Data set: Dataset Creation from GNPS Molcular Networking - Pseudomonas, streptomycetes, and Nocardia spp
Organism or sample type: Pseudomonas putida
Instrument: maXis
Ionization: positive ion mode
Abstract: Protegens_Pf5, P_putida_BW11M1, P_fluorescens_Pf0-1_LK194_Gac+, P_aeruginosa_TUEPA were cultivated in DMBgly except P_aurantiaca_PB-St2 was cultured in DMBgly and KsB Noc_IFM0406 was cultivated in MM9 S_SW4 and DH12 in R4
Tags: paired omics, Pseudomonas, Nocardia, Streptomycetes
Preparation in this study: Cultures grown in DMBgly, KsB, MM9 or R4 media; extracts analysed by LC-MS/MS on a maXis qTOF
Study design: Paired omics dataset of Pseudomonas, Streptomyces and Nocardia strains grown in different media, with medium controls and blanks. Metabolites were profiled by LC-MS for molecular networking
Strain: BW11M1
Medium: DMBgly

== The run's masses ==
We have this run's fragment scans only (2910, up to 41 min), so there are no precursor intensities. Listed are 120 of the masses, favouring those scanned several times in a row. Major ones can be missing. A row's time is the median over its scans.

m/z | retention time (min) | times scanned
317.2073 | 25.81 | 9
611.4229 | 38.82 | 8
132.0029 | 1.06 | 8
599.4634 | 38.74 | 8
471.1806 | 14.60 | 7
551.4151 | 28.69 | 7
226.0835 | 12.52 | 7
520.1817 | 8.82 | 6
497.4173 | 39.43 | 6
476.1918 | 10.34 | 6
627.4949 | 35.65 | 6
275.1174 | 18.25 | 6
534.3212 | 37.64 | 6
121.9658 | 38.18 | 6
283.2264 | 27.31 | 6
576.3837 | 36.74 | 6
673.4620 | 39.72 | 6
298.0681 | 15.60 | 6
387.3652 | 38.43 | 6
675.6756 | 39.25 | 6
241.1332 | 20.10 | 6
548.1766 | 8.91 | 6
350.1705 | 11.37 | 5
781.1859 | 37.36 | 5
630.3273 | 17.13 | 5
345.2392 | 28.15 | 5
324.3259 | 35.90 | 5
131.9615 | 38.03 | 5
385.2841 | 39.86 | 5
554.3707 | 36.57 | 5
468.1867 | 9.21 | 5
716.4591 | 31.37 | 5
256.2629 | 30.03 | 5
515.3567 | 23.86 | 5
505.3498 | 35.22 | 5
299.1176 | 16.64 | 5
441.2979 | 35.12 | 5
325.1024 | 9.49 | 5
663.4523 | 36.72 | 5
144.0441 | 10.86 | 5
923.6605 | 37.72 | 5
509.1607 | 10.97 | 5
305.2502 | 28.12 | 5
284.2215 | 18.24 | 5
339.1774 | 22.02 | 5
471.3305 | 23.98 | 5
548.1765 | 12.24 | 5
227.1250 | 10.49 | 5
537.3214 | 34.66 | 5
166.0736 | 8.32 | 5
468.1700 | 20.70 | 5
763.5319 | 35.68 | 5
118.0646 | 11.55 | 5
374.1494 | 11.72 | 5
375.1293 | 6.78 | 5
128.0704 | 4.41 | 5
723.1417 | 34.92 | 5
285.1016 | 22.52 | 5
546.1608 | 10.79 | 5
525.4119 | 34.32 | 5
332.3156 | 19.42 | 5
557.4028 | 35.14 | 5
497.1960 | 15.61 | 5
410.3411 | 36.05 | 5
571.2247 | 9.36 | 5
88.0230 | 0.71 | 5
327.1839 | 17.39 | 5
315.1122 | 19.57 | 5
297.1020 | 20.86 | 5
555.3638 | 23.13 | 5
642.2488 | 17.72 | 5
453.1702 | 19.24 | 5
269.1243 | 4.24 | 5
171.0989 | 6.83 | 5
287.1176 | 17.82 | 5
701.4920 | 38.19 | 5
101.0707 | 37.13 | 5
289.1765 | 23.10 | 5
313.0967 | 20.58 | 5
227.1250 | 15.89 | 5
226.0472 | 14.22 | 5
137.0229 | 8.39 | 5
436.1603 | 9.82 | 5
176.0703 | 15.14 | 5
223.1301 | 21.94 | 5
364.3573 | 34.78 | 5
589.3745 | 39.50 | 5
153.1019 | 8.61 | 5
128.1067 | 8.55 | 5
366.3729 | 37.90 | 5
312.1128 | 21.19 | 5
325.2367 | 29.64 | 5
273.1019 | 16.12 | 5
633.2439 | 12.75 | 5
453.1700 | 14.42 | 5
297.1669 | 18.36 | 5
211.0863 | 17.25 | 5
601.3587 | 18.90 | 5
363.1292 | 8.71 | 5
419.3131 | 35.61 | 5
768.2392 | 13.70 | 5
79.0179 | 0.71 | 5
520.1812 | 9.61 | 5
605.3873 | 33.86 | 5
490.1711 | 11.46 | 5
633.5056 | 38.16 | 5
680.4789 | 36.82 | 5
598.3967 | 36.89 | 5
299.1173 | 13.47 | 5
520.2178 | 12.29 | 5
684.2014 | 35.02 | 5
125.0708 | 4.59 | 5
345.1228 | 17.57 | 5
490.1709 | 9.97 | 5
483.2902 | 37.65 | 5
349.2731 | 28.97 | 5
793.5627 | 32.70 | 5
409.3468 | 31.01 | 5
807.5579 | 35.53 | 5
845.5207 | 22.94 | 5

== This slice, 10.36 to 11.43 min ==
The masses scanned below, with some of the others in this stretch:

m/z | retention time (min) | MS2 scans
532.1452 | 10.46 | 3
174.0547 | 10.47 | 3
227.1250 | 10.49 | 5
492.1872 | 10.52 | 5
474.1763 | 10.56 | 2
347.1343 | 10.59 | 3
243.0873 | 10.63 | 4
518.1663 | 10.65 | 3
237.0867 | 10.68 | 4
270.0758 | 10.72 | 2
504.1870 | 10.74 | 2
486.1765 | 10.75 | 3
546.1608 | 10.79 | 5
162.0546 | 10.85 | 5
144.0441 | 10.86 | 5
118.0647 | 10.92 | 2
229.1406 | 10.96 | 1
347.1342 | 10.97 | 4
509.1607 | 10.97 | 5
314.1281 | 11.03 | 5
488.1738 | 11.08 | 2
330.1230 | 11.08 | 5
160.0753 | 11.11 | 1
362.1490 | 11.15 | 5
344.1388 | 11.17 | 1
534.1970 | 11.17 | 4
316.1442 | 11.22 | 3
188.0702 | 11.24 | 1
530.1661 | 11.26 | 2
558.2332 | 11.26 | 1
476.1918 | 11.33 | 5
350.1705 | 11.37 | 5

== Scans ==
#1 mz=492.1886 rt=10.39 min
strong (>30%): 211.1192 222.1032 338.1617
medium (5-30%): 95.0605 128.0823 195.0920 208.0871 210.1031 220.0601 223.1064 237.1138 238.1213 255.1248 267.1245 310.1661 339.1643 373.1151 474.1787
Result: Small ions: 128.0823 C5H10N3O+, 95.0605 C5H7N2+.

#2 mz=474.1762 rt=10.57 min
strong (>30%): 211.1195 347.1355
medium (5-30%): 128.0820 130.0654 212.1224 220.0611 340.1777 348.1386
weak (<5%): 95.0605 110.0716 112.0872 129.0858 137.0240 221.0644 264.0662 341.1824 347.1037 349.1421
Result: Formula candidates: C25H24N5O5+ 0.19. Small ions: 130.0654 C9H8N+, 128.0820 C5H10N3O+.

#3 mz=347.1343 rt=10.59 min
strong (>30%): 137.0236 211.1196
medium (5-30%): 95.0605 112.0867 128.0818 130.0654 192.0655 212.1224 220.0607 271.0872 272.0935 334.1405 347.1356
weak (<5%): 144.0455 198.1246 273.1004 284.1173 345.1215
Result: Ion C16H19N4O5+, likely [M+H]+ of C16H18N4O5; structure open. Class: Carboxylic acids and derivatives.
Assigned peaks: 95.0605: C5H7N2+ | 112.0867: C5H10N3+ | 128.0818: C5H10N3O+ | 130.0654: C9H8N+ | 137.0236: C7H5O3+ | 144.0455: C9H6NO+ | 192.0655: C10H10NO3+ | 211.1196: C9H15N4O2+ | 220.0607: C11H10NO4+ | 347.1356: C16H19N4O5+ precursor

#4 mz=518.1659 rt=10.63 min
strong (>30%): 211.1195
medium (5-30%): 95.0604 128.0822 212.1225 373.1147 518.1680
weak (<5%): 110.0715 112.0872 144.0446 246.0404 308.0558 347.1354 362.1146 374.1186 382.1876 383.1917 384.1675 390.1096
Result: Small ions: 128.0822 C5H10N3O+, 95.0604 C5H7N2+.

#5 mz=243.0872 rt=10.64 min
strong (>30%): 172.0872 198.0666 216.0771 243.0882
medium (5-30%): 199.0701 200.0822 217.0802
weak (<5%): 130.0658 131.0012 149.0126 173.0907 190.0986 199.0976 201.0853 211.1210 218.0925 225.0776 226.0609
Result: [M+H]+ of lumichrome (C12H10N4O2); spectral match. Cc1cc2nc3[nH]c(=O)[nH]c(=O)c3nc2cc1C. Belongs to Organoheterocyclic compounds > Pteridines and derivatives.
Assigned peaks: 130.0658: C9H8N+ | 172.0872: C10H10N3+ | 198.0666: C11H8N3O+ | 199.0976: C11H11N4+ | 200.0822: C11H10N3O+ | 216.0771: C11H10N3O2+ | 225.0776: C12H9N4O+ | 243.0882: C12H11N4O2+ precursor

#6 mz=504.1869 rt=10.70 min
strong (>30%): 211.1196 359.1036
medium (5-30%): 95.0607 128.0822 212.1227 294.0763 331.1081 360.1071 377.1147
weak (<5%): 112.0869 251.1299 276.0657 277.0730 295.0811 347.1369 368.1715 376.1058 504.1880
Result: Tentative composition C26H26N5O6+.
Assigned peaks: 95.0607: C5H7N2+ | 112.0869: C5H10N3+ | 128.0822: C5H10N3O+ | 211.1196: C9H15N4O2+ | 294.0763: C17H12NO4+ | 331.1081: C20H15N2O3+ | 359.1036: C21H15N2O4+ | 377.1147: C21H17N2O5+ | 504.1880: C26H26N5O6+ precursor

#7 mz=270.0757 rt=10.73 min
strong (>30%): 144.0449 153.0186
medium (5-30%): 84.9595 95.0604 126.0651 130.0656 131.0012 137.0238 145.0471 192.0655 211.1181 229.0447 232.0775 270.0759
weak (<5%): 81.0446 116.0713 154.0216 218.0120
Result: Tentative composition C15H12NO4+.
Assigned peaks: 130.0656: C9H8N+ | 137.0238: C7H5O3+ | 144.0449: C9H6NO+ | 153.0186: C7H5O4+ | 270.0759: C15H12NO4+ precursor

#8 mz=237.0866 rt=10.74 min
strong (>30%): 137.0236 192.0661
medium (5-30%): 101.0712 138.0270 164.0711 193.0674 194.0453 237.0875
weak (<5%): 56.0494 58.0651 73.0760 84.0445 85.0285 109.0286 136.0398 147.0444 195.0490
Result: Tentatively CC1OC(c2cccc(O)c2O)=NC1C(N)=O (C11H12N2O4, [M+H]+). Class: Carboxylic acids and derivatives.
Assigned peaks: 101.0712: C4H9N2O+ | 137.0236: C7H5O3+ | 164.0711: C9H10NO2+ | 192.0661: C10H10NO3+ | 194.0453: C9H8NO4+ | 237.0875: C11H13N2O4+ precursor
Chance of each structure for C11H12N2O4 [M+H]+: CC1OC(c2cccc(O)c2O)=NC1C(N)=O (69%) | other (31%)

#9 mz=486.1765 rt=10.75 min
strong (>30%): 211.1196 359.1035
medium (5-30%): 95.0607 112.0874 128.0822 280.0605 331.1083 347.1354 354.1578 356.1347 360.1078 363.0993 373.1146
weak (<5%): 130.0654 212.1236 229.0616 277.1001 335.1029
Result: Small ions: 128.0822 C5H10N3O+, 112.0874 C5H10N3+, 95.0607 C5H7N2+.

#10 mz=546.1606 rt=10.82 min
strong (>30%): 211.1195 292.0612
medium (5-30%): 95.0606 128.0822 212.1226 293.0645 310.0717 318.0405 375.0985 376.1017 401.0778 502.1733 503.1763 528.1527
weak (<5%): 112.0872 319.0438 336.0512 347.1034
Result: Formula candidates: C27H24N5O8+ 0.32. Precursor loses CO2 to 502.1733. Small ions: 128.0822 C5H10N3O+, 95.0606 C5H7N2+.

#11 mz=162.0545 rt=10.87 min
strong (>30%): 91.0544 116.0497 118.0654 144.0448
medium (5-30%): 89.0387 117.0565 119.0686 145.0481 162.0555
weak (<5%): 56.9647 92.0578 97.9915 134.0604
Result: [M+H]+, C9H7NO2, C(=O)(O)c1c[nH]c2ccccc12, Indole-3-carboxylic acid [level 2]. Belongs to Organoheterocyclic compounds / Indoles and derivatives.
Assigned peaks: 89.0387: C7H5+ | 91.0544: C7H7+ | 116.0497: C8H6N+ | 117.0565: C8H7N+• | 118.0654: C8H8N+ | 144.0448: C9H6NO+ | 162.0555: C9H8NO2+ precursor

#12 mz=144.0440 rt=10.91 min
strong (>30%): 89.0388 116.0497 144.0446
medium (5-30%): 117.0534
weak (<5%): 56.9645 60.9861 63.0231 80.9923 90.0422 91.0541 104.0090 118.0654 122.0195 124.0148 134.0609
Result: Elutes with scan 11, and together they fit one molecule, C9H7NO2, as [M+H]+ there and [M+H-H2O]+ here. So this ion is probably C9H6NO+.
Assigned peaks: 89.0388: C7H5+ | 116.0497: C8H6N+ | 144.0446: C9H6NO+ precursor
Chance of each structure: Indole-2-carboxylic acid, O=C(O)c1cc2ccccc2[nH]1 as [M+H-H2O]+ (6%) | O=c1c2[nH]c3ccccc3c12 as [M+H]+ (in silico) (4%) | other (90%)

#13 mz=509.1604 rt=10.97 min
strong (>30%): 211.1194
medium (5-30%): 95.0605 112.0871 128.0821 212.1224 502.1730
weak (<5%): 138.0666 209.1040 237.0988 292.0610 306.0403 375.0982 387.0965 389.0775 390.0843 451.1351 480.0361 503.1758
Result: Small ions: 128.0821 C5H10N3O+, 112.0871 C5H10N3+, 95.0605 C5H7N2+.

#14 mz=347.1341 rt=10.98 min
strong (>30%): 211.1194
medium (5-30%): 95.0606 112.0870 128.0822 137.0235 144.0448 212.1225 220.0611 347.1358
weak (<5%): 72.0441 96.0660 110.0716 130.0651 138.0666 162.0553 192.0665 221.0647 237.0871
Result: Ion C16H19N4O5+, likely [M+H]+ of C16H18N4O5; structure open. Class: Carboxylic acids and derivatives.
Assigned peaks: 95.0606: C5H7N2+ | 110.0716: C5H8N3+ | 112.0870: C5H10N3+ | 128.0822: C5H10N3O+ | 137.0235: C7H5O3+ | 144.0448: C9H6NO+ | 211.1194: C9H15N4O2+ | 220.0611: C11H10NO4+ | 347.1358: C16H19N4O5+ precursor

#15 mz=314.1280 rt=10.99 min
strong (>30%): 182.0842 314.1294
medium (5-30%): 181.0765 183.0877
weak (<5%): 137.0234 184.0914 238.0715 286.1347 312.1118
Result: Tentatively 3-(9H-pyrido[3,4-b]indol-1-ylmethyl)-1,3-dihydroindol-2-one, O=C1Nc2ccccc2C1Cc1nccc2c1[nH]c1ccccc12 (C20H15N3O, [M+H]+).
Assigned peaks: 181.0765: C12H9N2+ | 182.0842: C12H10N2+• | 314.1294: C20H16N3O+ precursor
Chance of each structure for C20H15N3O [M+H]+: 3-(9H-pyrido[3,4-b]indol-1-ylmethyl)-1,3-dihydroindol-2-one, O=C1Nc2ccccc2C1Cc1nccc2c1[nH]c1ccccc12 (66%) | other (34%)

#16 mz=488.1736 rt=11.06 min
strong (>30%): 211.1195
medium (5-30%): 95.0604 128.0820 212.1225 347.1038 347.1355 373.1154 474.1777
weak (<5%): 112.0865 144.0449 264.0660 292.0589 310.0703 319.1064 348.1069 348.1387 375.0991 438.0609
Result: Small ions: 128.0820 C5H10N3O+, 95.0604 C5H7N2+.

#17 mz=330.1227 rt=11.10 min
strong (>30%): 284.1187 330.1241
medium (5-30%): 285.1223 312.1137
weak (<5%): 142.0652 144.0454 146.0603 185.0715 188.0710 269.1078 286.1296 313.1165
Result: Ion C20H16N3O2+, likely [M+H]+ of C20H15N3O2; structure open.
Assigned peaks: 188.0710: C11H10NO2+ | 284.1187: C19H14N3+ | 312.1137: C20H14N3O+ | 330.1241: C20H16N3O2+ precursor
Chance of each structure for C20H15N3O2 [M+H]+: O=C(O)C1Cc2c([nH]c3ccccc23)C(c2c[nH]c3ccccc23)=N1 (in silico) (16%) | O=C1NC(O)C2=C1N1c3ccccc3CC1c1[nH]c3ccccc3c12 (6%) | other (78%)

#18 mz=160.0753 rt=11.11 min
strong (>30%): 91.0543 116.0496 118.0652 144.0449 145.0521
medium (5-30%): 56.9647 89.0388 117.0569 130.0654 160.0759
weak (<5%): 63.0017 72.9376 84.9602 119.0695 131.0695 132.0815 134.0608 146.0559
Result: Composition C10H10NO+; not identified further.
Assigned peaks: 89.0388: C7H5+ | 91.0543: C7H7+ | 116.0496: C8H6N+ | 117.0569: C8H7N+• | 118.0652: C8H8N+ | 130.0654: C9H8N+ | 134.0608: C8H8NO+ | 144.0449: C9H6NO+ | 145.0521: C9H7NO+• | 160.0759: C10H10NO+ precursor

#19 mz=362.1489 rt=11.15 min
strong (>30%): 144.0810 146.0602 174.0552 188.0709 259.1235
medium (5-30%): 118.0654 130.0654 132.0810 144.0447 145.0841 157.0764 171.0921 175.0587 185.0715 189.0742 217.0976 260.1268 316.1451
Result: Ion C21H20N3O3+, likely [M+H]+ of C21H19N3O3; structure open.
Assigned peaks: 118.0654: C8H8N+ | 130.0654: C9H8N+ | 132.0810: C9H10N+ | 144.0447: C9H6NO+ | 144.0810: C10H10N+ | 146.0602: C9H8NO+ | 157.0764: C10H9N2+ | 171.0921: C11H11N2+ | 174.0552: C10H8NO2+ | 185.0715: C11H9N2O+ | 188.0709: C11H10NO2+ | 217.0976: C12H13N2O2+ | 259.1235: C18H15N2+ | 316.1451: C20H18N3O+
Chance of each structure for C21H19N3O3 [M+H]+: Indole-3-acetyl-L-tryptophan, O=C(Cc1c[nH]c2ccccc12)NC(Cc1c[nH]c2ccccc12)C(=O)O (17%) | O=C(CNC(Cc1c[nH]c2ccccc12)C(=O)O)c1c[nH]c2ccccc12 (in silico) (6%) | other (77%)

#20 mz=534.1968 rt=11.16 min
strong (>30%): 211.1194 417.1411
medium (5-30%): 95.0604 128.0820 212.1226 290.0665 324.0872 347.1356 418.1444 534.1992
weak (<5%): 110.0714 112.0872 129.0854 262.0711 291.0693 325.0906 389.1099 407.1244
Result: Formula candidates: C27H28N5O7+ 0.20. Small ions: 128.0820 C5H10N3O+, 95.0604 C5H7N2+.

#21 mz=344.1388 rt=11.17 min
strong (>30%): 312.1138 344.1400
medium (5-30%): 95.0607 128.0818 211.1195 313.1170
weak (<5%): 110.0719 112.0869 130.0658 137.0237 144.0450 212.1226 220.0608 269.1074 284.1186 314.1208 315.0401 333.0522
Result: Composition C21H18N3O2+; not identified further. This ion alone may not settle the call.
Assigned peaks: 95.0607: C5H7N2+ | 128.0818: C5H10N3O+ | 269.1074: C19H13N2+ | 312.1138: C20H14N3O+ | 344.1400: C21H18N3O2+ precursor

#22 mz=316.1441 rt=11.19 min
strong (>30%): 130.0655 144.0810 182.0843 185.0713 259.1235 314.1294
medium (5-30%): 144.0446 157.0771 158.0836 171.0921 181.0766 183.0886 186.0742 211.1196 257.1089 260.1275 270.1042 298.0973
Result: Probably not a sample metabolite as such: calcium adduct ion, CaC16H24N2O2+.

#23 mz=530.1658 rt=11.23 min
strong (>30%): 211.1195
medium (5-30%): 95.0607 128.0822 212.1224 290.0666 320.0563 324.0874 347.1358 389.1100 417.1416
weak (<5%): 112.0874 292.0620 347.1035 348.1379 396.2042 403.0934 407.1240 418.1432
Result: Formula candidates: C27H24N5O7+ 0.10. Small ions: 128.0822 C5H10N3O+, 95.0607 C5H7N2+.

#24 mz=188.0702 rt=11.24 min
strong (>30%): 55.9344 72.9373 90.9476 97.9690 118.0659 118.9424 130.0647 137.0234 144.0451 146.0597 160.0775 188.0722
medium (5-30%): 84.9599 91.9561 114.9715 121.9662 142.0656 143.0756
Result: Composition C11H10NO2+; not identified further. Much of the strong signal is not assigned to this ion.

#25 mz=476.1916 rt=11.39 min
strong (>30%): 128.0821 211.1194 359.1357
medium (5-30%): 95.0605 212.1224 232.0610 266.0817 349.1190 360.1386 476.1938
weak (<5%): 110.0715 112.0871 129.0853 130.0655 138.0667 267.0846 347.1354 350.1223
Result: Formula candidates: C25H26N5O5+ 0.15. Small ions: 128.0821 C5H10N3O+, 95.0605 C5H7N2+.

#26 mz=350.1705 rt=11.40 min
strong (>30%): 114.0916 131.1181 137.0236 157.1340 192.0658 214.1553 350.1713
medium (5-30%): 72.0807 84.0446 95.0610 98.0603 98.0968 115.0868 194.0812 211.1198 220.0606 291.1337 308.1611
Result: Ion C17H24N3O5+, likely [M+H]+ of C17H23N3O5; structure open. Class: Carboxylic acids and derivatives.
Assigned peaks: 72.0807: C4H10N+ | 84.0446: C4H6NO+ | 95.0610: C5H7N2+ | 98.0603: C5H8NO+ | 98.0968: C6H12N+ | 114.0916: C6H12NO+ | 115.0868: C5H11N2O+ | 131.1181: C6H15N2O+ | 137.0236: C7H5O3+ | 157.1340: C8H17N2O+ | 192.0658: C10H10NO3+ | 194.0812: C10H12NO3+ | 211.1198: C11H17NO3+• | 214.1553: C10H20N3O2+ | 220.0606: C11H10NO4+ | 291.1337: C15H19N2O4+ | 308.1611: C15H22N3O4+ | 350.1713: C17H24N3O5+ precursor
Chance of each structure for C17H23N3O5 [M+H]+: CC(=O)NCCCCNC(=O)C1N=C(c2cccc(O)c2O)OC1C (in silico) (18%) | other (82%)

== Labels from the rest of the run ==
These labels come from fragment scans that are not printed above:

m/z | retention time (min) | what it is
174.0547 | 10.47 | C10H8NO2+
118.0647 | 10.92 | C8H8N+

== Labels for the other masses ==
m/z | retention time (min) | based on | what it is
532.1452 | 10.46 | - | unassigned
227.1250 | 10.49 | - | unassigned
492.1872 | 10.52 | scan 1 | unassigned
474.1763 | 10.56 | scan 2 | unassigned
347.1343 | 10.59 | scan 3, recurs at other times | probably C16H18N4O5 [M+H]+ (perhaps background, or a peak's tail)
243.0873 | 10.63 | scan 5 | putatively lumichrome, C12H10N4O2 [M+H]+
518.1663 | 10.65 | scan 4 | unassigned
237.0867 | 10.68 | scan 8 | tentatively CC1OC(c2cccc(O)c2O)=NC1C(N)=O, C11H12N2O4 [M+H]+
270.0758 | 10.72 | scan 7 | tentatively C15H12NO4+
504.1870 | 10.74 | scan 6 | tentatively C26H26N5O6+
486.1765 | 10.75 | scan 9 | unassigned
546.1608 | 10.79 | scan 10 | unassigned
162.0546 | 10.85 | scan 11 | putatively Indole-3-carboxylic acid, C9H7NO2 [M+H]+
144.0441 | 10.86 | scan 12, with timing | probably [M+H-H2O]+ of the molecule that gives 162.0546 (putatively Indole-3-carboxylic acid)
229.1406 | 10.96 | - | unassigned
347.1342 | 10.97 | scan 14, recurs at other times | probably C16H18N4O5 [M+H]+ (perhaps background, or a peak's tail)
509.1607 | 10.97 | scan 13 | unassigned
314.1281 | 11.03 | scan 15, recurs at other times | tentatively 3-(9H-pyrido[3,4-b]indol-1-ylmethyl)-1,3-dihydroindol-2-one, C20H15N3O [M+H]+ (perhaps background, or a peak's tail)
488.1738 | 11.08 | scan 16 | unassigned
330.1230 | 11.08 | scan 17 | probably C20H15N3O2 [M+H]+
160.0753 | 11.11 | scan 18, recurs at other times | C10H10NO+ (perhaps background, or a peak's tail)
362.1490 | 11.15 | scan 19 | probably C21H19N3O3 [M+H]+
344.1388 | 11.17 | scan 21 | probably C21H18N3O2+
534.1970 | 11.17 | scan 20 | unassigned
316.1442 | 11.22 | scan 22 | probably a calcium adduct ion
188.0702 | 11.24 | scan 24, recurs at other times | probably C11H10NO2+ (the spectrum may be mixed) (perhaps background, or a peak's tail)
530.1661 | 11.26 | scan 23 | unassigned
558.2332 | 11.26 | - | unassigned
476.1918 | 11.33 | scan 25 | unassigned
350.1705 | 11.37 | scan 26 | probably C17H23N3O5 [M+H]+

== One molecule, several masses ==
- At 10.85 min, 2 masses probably come from one molecule, putatively Indole-3-carboxylic acid (C9H7NO2): 162.0546 [M+H]+ and 144.0441 [M+H-H2O]+.